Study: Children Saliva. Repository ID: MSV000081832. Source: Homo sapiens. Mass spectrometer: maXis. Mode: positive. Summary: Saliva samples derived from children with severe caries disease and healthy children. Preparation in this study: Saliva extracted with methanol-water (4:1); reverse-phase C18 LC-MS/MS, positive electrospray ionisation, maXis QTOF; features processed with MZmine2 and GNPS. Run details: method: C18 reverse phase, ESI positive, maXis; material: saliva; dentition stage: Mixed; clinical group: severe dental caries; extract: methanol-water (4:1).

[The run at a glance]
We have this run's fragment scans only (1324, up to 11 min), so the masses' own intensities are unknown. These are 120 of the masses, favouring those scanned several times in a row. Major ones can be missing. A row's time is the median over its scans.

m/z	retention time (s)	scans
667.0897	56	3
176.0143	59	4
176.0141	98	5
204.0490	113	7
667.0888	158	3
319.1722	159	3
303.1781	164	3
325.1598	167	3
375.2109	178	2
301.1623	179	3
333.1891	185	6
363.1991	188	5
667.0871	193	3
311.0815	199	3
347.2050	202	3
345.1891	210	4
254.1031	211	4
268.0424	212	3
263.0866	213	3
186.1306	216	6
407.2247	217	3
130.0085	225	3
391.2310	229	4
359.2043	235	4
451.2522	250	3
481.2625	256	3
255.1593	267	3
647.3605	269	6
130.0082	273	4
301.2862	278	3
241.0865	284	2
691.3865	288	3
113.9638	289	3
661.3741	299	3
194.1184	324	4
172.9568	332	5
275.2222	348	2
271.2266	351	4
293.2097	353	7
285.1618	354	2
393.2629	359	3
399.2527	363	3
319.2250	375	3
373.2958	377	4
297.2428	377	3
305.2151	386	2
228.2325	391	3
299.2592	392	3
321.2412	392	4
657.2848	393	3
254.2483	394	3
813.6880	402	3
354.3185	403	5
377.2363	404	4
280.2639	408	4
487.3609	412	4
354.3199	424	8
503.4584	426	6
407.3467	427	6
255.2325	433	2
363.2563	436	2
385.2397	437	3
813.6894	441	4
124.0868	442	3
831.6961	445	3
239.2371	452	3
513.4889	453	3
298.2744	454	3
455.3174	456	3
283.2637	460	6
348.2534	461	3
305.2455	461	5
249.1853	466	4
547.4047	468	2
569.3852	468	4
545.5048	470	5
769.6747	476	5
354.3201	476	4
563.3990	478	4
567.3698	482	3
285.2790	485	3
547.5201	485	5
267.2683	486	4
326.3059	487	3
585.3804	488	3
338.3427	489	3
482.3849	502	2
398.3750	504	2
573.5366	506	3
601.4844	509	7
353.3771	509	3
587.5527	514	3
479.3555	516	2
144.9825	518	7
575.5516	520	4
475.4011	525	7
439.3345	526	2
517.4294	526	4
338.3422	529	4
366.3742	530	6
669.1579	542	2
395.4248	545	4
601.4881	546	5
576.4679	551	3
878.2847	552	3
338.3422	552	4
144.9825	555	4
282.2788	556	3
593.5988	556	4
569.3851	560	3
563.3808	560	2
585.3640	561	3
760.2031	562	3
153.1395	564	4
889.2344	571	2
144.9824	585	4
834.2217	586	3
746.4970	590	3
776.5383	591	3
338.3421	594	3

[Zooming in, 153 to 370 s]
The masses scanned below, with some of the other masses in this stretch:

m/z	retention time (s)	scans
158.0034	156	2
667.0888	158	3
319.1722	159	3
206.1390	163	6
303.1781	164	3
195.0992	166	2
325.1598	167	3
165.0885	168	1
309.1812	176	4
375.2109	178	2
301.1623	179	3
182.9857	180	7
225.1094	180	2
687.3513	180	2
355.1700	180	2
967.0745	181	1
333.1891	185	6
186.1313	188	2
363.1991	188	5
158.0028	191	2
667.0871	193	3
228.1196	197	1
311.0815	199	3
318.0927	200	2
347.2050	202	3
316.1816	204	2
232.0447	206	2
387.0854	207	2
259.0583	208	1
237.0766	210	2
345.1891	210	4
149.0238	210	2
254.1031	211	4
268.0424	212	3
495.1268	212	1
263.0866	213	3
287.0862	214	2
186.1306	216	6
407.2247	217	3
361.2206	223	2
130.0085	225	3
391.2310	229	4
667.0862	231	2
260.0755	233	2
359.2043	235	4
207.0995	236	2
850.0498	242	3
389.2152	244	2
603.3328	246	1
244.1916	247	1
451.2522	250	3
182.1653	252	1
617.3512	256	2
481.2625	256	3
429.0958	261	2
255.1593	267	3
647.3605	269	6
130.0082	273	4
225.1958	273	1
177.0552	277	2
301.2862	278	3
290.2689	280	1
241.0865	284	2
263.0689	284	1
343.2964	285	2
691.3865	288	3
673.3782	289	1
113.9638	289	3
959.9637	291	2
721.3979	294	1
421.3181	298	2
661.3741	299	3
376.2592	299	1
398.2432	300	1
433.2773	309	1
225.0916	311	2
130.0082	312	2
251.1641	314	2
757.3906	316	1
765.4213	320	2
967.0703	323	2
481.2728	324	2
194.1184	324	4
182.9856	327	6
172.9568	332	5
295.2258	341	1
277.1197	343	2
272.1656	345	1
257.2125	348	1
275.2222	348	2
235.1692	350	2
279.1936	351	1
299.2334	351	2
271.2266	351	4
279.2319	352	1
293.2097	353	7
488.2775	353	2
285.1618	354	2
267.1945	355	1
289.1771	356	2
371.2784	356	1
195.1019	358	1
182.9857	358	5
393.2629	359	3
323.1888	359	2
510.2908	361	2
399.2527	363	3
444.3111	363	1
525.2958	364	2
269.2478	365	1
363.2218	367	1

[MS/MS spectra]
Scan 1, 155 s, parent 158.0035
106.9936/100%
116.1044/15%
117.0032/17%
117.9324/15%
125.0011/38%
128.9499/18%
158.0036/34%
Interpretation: Reads as inorganic or metal-containing ion. A better scan would help confirm this.

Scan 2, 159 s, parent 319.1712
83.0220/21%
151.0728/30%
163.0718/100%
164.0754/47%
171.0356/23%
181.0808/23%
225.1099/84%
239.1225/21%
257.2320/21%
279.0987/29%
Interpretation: C11H23N6O5+; most likely C11H22N6O5 as [M+H]+. No structure assigned. A better scan would help confirm this.
Peak assignments:
  m/z 225.1099 C8H13N6O2+
Structure candidates for C11H22N6O5 [M+H]+, most likely first:
  COCN(CO)c1nc(NCO)nc(N(COC)COC)n1 28%
  COCNc1nc(N(CO)COC)nc(N(CO)COC)n1 17%
  something else 55%

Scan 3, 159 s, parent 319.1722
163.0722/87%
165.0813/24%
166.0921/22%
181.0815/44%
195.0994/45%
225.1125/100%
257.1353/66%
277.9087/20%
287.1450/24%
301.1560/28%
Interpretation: Tentative composition C11H23N6O5+.
Peak assignments:
  m/z 181.0815 C5H13N2O5+
  m/z 195.0994 C9H13N3O2+•
  m/z 257.1353 C9H17N6O3+
  m/z 287.1450 C10H19N6O4+
Structure candidates for C11H22N6O5 [M+H]+, most likely first:
  COCN(CO)c1nc(NCO)nc(N(COC)COC)n1 8%
  COCNc1nc(N(CO)COC)nc(N(CO)COC)n1 4%
  something else 88%

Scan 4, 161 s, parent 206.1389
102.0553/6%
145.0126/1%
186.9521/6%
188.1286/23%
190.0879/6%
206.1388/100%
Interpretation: [M+H]+ of C9H19NO4; a weak lead is Dexpanthenol, CC(C)(CO)C(O)C(=O)NCCCO or something close to it.
Peak assignments:
  m/z 102.0553 C4H8NO2+
  m/z 188.1286 C9H18NO3+
  m/z 206.1388 C9H20NO4+ (precursor)
Structure candidates for C9H19NO4 [M+H]+, most likely first:
  Dexpanthenol, CC(C)(CO)C(O)C(=O)NCCCO 43%
  2-propylazepane-3,4,5,6-tetrol, CCCC1NCC(O)C(O)C(O)C1O 5%
  something else 52%

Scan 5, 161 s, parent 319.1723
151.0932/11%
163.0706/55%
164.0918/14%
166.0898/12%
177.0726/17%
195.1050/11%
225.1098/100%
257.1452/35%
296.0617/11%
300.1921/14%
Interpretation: C11H23N6O5+; most likely C11H22N6O5 as [M+H]+. No structure assigned. A better scan would help confirm this.
Peak assignments:
  m/z 163.0706 C5H11N2O4+
  m/z 225.1098 C8H13N6O2+
Structure candidates for C11H22N6O5 [M+H]+, most likely first:
  COCN(CO)c1nc(NCO)nc(N(COC)COC)n1 28%
  COCNc1nc(N(CO)COC)nc(N(CO)COC)n1 17%
  something else 55%

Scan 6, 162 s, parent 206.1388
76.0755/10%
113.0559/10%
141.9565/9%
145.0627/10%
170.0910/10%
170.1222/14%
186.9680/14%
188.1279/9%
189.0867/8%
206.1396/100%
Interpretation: Ion formula C9H20NO4+; adduct and structure open.

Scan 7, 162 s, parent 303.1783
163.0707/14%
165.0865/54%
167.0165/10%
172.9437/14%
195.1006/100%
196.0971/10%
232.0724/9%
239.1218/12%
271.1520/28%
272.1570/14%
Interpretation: Tentative composition C11H23N6O4+. A better scan would help confirm this.
Peak assignments:
  m/z 163.0707 C5H11N2O4+
  m/z 165.0865 C5H13N2O4+
  m/z 195.1006 C9H13N3O2+•
  m/z 271.1520 C10H19N6O3+
  m/z 272.1570 C10H20N6O3+•

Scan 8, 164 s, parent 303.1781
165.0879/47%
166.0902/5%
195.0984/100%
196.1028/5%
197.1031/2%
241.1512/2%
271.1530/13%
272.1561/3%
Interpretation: Ion formula C11H23N6O4+; adduct and structure open.

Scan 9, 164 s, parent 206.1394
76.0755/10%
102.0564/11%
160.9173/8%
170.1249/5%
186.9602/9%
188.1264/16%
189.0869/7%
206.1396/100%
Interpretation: Ion formula C9H20NO4+; adduct and structure open. A better scan would help confirm this.

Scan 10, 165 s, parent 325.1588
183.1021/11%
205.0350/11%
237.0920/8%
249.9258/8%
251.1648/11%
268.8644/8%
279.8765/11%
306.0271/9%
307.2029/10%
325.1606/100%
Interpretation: Tentative composition C11H22N6NaO4+. This ion alone may not settle the call.

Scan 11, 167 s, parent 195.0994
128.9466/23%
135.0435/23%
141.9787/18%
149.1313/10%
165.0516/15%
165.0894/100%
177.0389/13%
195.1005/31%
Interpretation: C9H16NaO3+; most likely C9H16O3 as [M+Na]+. No structure assigned. A better scan would help confirm this.
Peak assignments:
  m/z 165.0516 C7H10NaO3+
  m/z 165.0894 C8H14NaO2+
  m/z 195.1005 C9H16NaO3+ (precursor)

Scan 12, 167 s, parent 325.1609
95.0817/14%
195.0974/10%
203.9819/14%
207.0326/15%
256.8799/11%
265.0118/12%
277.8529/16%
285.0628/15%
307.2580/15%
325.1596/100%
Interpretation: Tentative composition C11H22N6NaO4+. This ion alone may not settle the call.

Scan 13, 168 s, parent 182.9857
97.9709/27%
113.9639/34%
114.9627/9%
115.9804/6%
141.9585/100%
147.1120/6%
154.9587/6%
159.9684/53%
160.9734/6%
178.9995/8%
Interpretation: Reads as inorganic or metal-containing ion.

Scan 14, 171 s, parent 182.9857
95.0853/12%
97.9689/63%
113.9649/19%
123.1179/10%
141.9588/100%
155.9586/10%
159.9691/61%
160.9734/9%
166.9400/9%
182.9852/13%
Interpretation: Reads as inorganic or metal-containing ion.

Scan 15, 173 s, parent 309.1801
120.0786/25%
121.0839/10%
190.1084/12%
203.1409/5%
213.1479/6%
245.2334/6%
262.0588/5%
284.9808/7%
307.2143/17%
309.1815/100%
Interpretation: C16H25N2O4+; most likely C16H24N2O4 as [M+H]+. No structure assigned.

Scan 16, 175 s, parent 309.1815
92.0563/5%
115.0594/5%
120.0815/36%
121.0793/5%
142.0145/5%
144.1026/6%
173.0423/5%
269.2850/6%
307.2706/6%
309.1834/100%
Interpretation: Low-mass fragments fit 144.1026 C7H14NO2+, 142.0145 C5H4NO4+, 120.0815 C8H10N+. Commonly read as 120.0815 (phenylalanine immonium), though other structures fit. Ranked ion formulas (unconfirmed): C16H25N2O4+ 0.08. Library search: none.

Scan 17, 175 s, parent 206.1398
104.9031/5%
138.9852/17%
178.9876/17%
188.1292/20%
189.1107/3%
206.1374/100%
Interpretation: Tentative composition C9H20NO4+.

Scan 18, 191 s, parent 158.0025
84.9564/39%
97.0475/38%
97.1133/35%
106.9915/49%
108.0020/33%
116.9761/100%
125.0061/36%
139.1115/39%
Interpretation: Reads as inorganic or metal-containing ion. A better scan would help confirm this.

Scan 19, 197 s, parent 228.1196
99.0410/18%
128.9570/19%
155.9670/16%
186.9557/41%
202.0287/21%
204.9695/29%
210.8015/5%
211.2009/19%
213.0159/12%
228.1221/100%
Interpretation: Tentative composition C9H19NNaO4+. This ion alone may not settle the call. Some main peaks are unassigned, so the spectrum may be mixed.

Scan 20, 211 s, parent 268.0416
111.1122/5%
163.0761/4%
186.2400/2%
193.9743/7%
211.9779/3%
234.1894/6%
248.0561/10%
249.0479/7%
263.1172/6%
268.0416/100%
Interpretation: Ion formula C10H12FNNaO3S+; adduct and structure open. This ion alone may not settle the call.

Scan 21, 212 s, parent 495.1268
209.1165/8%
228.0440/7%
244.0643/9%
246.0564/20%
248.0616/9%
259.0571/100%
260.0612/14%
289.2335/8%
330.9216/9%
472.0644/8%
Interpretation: Tentative composition C24H24NaO10+.
Peak assignments:
  m/z 209.1165 C12H17O3+
  m/z 259.0571 C12H12NaO5+

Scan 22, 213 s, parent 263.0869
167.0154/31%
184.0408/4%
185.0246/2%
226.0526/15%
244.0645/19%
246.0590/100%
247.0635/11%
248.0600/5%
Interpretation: Likely 4-(2-acetamidoethyl)benzenesulfonyl fluoride, CC(=O)NCCc1ccc(S(=O)(=O)F)cc1 (C10H12FNO3S, [M+NH4]+).
Peak assignments:
  m/z 167.0154 C8H7O2S+
  m/z 246.0590 C10H13FNO3S+
Structure candidates for C10H12FNO3S [M+NH4]+, most likely first:
  4-(2-acetamidoethyl)benzenesulfonyl fluoride, CC(=O)NCCc1ccc(S(=O)(=O)F)cc1 74%
  something else 26%

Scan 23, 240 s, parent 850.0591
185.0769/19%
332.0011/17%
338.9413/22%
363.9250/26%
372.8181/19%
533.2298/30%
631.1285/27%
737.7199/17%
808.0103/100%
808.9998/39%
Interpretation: Mass differences fit C3H6 to 808.0103. No confident formula. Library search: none.

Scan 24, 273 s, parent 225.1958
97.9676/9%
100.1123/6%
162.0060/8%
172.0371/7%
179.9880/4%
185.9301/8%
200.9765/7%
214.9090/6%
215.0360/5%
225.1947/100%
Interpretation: Tentative composition C13H25N2O+. A better scan would help confirm this.

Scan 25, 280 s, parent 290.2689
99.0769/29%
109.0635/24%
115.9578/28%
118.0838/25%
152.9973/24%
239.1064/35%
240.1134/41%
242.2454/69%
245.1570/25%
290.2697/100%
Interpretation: Tentative composition C16H36NO3+. A better scan would help confirm this. Some main peaks are unassigned, so the spectrum may be mixed.

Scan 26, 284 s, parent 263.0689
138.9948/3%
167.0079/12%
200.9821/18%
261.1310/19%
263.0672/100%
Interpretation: Ion formula C15H12NaO3+; adduct and structure open. This ion alone may not settle the call.

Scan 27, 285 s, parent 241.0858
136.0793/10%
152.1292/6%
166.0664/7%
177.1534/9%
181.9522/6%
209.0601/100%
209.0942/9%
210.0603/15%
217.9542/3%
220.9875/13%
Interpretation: C15H13O3+; most likely C15H12O3 as [M+H]+. No structure assigned.
Peak assignments:
  m/z 209.0601 C14H9O2+
Structure candidates for C15H12O3 [M+H]+, most likely first:
  Methyl 2-benzoylbenzoate, COC(=O)c1ccccc1C(=O)c1ccccc1 49%
  something else 51%

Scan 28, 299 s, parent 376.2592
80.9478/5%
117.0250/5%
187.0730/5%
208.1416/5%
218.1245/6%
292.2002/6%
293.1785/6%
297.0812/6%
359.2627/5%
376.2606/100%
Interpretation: Tentatively CC(C)(C)C(=O)Nc1cc(NC(=O)C(C)(C)C)cc(NC(=O)C(C)(C)C)c1 (C21H33N3O3, [M+H]+).

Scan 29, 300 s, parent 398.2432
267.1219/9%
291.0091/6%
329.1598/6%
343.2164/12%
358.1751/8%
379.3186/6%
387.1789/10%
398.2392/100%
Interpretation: Elutes with scan 28, and the two masses fit one molecule, C21H33N3O3, as [M+H]+ there and [M+Na]+ here. So this ion is probably C21H33N3NaO3+.

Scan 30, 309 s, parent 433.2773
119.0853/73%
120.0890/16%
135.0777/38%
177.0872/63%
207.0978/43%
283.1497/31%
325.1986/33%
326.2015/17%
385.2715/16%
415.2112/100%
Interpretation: Mass differences fit CH4S to 385.2715. Low-mass fragments fit 119.0853 C9H11+. No confident formula. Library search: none.

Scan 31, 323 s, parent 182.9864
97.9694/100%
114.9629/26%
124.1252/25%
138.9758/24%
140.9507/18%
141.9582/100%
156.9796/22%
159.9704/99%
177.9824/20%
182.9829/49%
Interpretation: Reads as inorganic or metal-containing ion.

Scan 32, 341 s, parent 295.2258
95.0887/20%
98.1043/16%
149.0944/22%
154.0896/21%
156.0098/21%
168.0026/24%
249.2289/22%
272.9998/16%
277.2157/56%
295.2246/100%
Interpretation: Tentative composition C18H31O3+. A better scan would help confirm this. Some main peaks are unassigned, so the spectrum may be mixed.

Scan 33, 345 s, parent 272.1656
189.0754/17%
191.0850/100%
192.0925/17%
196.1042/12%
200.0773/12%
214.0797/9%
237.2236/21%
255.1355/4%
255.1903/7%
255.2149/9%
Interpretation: Tentative composition C17H22NO2+.
Peak assignments:
  m/z 191.0850 C15H11+
  m/z 192.0925 C15H12+•

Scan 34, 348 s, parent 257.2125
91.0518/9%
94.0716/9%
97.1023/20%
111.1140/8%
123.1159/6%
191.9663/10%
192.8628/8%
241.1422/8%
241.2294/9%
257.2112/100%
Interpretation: Tentative composition C15H29O3+. A better scan would help confirm this.

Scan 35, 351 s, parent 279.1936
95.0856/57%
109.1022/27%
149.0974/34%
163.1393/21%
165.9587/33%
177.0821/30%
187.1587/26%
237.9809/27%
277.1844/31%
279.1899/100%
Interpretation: Low-mass fragments fit 109.1022 C8H13+, 95.0856 C7H11+. No confident formula. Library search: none.

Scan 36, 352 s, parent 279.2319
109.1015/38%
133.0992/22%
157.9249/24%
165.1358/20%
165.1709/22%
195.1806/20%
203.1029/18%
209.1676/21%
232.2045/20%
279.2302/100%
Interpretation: Tentative composition C18H31O2+.

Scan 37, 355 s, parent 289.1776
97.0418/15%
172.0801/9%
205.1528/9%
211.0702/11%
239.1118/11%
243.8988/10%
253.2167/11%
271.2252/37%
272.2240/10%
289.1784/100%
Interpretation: Tentative composition C16H26NaO3+. This ion alone may not settle the call.

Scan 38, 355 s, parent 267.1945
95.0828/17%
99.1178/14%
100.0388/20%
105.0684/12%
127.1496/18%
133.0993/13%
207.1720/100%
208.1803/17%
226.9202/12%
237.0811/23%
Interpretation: Tentative composition C16H27O3+. A better scan would help confirm this. Some main peaks are unassigned, so the spectrum may be mixed.

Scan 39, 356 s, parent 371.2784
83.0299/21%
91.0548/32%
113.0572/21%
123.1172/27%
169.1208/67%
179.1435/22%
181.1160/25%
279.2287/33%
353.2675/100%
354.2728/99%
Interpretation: Tentative composition C21H39O5+. A better scan would help confirm this. Some main peaks are unassigned, so the spectrum may be mixed.

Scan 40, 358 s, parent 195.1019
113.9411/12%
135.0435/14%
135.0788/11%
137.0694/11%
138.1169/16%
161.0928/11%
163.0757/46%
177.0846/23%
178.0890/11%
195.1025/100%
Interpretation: C11H15O3+; most likely C11H14O3 as [M+H]+. No structure assigned.

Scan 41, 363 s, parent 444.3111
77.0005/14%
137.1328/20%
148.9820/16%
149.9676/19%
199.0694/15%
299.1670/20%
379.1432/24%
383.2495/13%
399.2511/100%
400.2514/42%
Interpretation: Mass differences fit C2H7N to 399.2511. Low-mass fragments fit 137.1328 C10H17+. No confident formula. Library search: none.

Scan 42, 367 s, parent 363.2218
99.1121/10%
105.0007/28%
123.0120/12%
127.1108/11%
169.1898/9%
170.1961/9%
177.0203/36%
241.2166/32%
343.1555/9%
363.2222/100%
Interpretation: Tentative composition C18H35O5S+. A better scan would help confirm this.

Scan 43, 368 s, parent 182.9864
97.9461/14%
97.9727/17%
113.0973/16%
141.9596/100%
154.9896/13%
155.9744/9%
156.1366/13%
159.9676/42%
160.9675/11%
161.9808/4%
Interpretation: Probably not a sample metabolite as such: iron adduct ion, FeC5H7N2O2+.

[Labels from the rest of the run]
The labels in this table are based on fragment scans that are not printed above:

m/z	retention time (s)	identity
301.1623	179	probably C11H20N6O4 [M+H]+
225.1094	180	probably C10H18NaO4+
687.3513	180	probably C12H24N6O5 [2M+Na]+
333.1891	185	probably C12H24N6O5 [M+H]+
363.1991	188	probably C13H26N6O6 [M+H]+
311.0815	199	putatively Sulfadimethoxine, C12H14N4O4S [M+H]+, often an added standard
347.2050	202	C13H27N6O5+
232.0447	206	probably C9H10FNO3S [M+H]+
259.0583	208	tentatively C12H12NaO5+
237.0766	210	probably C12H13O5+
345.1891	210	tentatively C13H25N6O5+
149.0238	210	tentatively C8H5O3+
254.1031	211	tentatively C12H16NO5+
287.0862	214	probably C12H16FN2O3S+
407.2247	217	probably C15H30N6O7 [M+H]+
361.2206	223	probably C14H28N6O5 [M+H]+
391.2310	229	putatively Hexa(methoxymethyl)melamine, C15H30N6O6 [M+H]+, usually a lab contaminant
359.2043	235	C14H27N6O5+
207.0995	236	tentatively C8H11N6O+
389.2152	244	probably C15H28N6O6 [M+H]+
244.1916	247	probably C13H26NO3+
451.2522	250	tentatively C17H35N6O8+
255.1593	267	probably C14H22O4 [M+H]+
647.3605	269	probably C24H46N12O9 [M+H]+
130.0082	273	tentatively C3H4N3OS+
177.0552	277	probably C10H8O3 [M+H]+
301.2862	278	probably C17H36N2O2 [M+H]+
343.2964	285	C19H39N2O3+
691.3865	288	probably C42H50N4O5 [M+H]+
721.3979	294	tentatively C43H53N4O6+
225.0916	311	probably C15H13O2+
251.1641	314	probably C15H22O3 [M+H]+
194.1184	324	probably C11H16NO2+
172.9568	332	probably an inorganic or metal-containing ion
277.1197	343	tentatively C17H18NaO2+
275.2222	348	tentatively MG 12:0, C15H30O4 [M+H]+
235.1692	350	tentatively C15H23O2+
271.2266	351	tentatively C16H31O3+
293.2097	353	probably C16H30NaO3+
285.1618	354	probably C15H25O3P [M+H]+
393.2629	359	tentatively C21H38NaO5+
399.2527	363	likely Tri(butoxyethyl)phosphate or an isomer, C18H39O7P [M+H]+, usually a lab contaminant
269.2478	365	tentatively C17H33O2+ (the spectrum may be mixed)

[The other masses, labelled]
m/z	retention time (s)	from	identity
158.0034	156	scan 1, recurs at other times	probably an inorganic or metal-containing ion (perhaps background, or a peak's tail)
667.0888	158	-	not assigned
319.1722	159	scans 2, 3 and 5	probably C11H22N6O5 [M+H]+
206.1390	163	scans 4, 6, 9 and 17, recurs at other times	tentatively Dexpanthenol or an isomer, C9H19NO4 [M+H]+ (perhaps background, or a peak's tail)
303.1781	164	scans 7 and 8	tentatively C11H23N6O4+
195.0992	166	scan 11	probably C9H16O3 [M+Na]+
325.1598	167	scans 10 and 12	tentatively C11H22N6NaO4+
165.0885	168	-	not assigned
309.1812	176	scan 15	probably C16H24N2O4 [M+H]+
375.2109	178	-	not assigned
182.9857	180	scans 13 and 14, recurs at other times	probably an inorganic or metal-containing ion (perhaps background, or a peak's tail)
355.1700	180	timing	probably [M+Na]+ of the molecule that gives 687.3513 (C12H24N6O5)
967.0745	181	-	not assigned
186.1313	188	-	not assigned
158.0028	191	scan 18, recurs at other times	probably an inorganic or metal-containing ion (perhaps background, or a peak's tail)
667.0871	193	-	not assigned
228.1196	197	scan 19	tentatively C9H19NNaO4+ (the spectrum may be mixed)
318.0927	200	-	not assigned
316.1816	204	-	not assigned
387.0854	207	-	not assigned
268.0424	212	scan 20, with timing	probably [M+Na]+ of the molecule that gives 263.0866 (likely 4-(2-acetamidoethyl)benzenesulfonyl fluoride)
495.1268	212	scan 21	tentatively C24H24NaO10+
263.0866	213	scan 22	likely 4-(2-acetamidoethyl)benzenesulfonyl fluoride, C10H12FNO3S [M+NH4]+
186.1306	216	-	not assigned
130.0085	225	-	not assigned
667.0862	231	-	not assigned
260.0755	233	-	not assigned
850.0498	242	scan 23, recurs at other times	not assigned (perhaps background, or a peak's tail)
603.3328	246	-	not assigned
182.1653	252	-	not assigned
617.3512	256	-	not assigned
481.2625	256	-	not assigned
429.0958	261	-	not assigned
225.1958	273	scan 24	tentatively C13H25N2O+
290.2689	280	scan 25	tentatively C16H36NO3+ (the spectrum may be mixed)
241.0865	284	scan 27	probably C15H12O3 [M+H]+
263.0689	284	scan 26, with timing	probably [M+Na]+ of the molecule that gives 241.0865 (C15H12O3)
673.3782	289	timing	probably [M+H-H2O]+ of the molecule that gives 691.3865 (C42H50N4O5)
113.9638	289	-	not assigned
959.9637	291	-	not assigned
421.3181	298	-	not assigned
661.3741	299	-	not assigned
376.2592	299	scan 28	tentatively CC(C)(C)C(=O)Nc1cc(NC(=O)C(C)(C)C)cc(NC(=O)C(C)(C)C)c1, C21H33N3O3 [M+H]+, usually a lab contaminant
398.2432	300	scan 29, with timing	probably [M+Na]+ of the molecule that gives 376.2592 (C21H33N3O3), usually a lab contaminant
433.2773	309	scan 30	not assigned
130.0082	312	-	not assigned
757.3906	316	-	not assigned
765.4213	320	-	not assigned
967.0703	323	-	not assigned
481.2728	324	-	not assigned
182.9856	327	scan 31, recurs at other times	probably an inorganic or metal-containing ion (perhaps background, or a peak's tail)
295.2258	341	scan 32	tentatively C18H31O3+ (the spectrum may be mixed)
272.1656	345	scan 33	tentatively C17H22NO2+
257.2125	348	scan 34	tentatively C15H29O3+
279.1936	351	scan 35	not assigned
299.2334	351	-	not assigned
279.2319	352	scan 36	tentatively C18H31O2+
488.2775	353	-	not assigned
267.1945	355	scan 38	tentatively C16H27O3+ (the spectrum may be mixed)
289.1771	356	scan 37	tentatively C16H26NaO3+
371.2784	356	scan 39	tentatively C21H39O5+ (the spectrum may be mixed)
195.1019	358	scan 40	probably C11H14O3 [M+H]+
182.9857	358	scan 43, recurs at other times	probably an iron adduct ion (perhaps background, or a peak's tail)
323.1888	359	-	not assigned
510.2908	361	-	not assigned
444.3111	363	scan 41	not assigned
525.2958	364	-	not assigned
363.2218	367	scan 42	tentatively C18H35O5S+

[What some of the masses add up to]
- At 180 s, 2 masses probably come from one molecule, C12H24N6O5: 687.3513 [2M+Na]+ and 355.1700 [M+Na]+.
- At 213 s, 2 masses probably come from one molecule, likely 4-(2-acetamidoethyl)benzenesulfonyl fluoride (C10H12FNO3S): 263.0866 [M+NH4]+ and 268.0424 [M+Na]+.
- At 284 s, 2 masses probably come from one molecule, C15H12O3: 241.0865 [M+H]+ and 263.0689 [M+Na]+.
- At 288 s, 2 masses probably come from one molecule, C42H50N4O5: 691.3865 [M+H]+ and 673.3782 [M+H-H2O]+.
- At 299 s, 2 masses probably come from one molecule, tentatively CC(C)(C)C(=O)Nc1cc(NC(=O)C(C)(C)C)cc(NC(=O)C(C)(C)C)c1 (C21H33N3O3), usually a lab contaminant: 376.2592 [M+H]+ and 398.2432 [M+Na]+.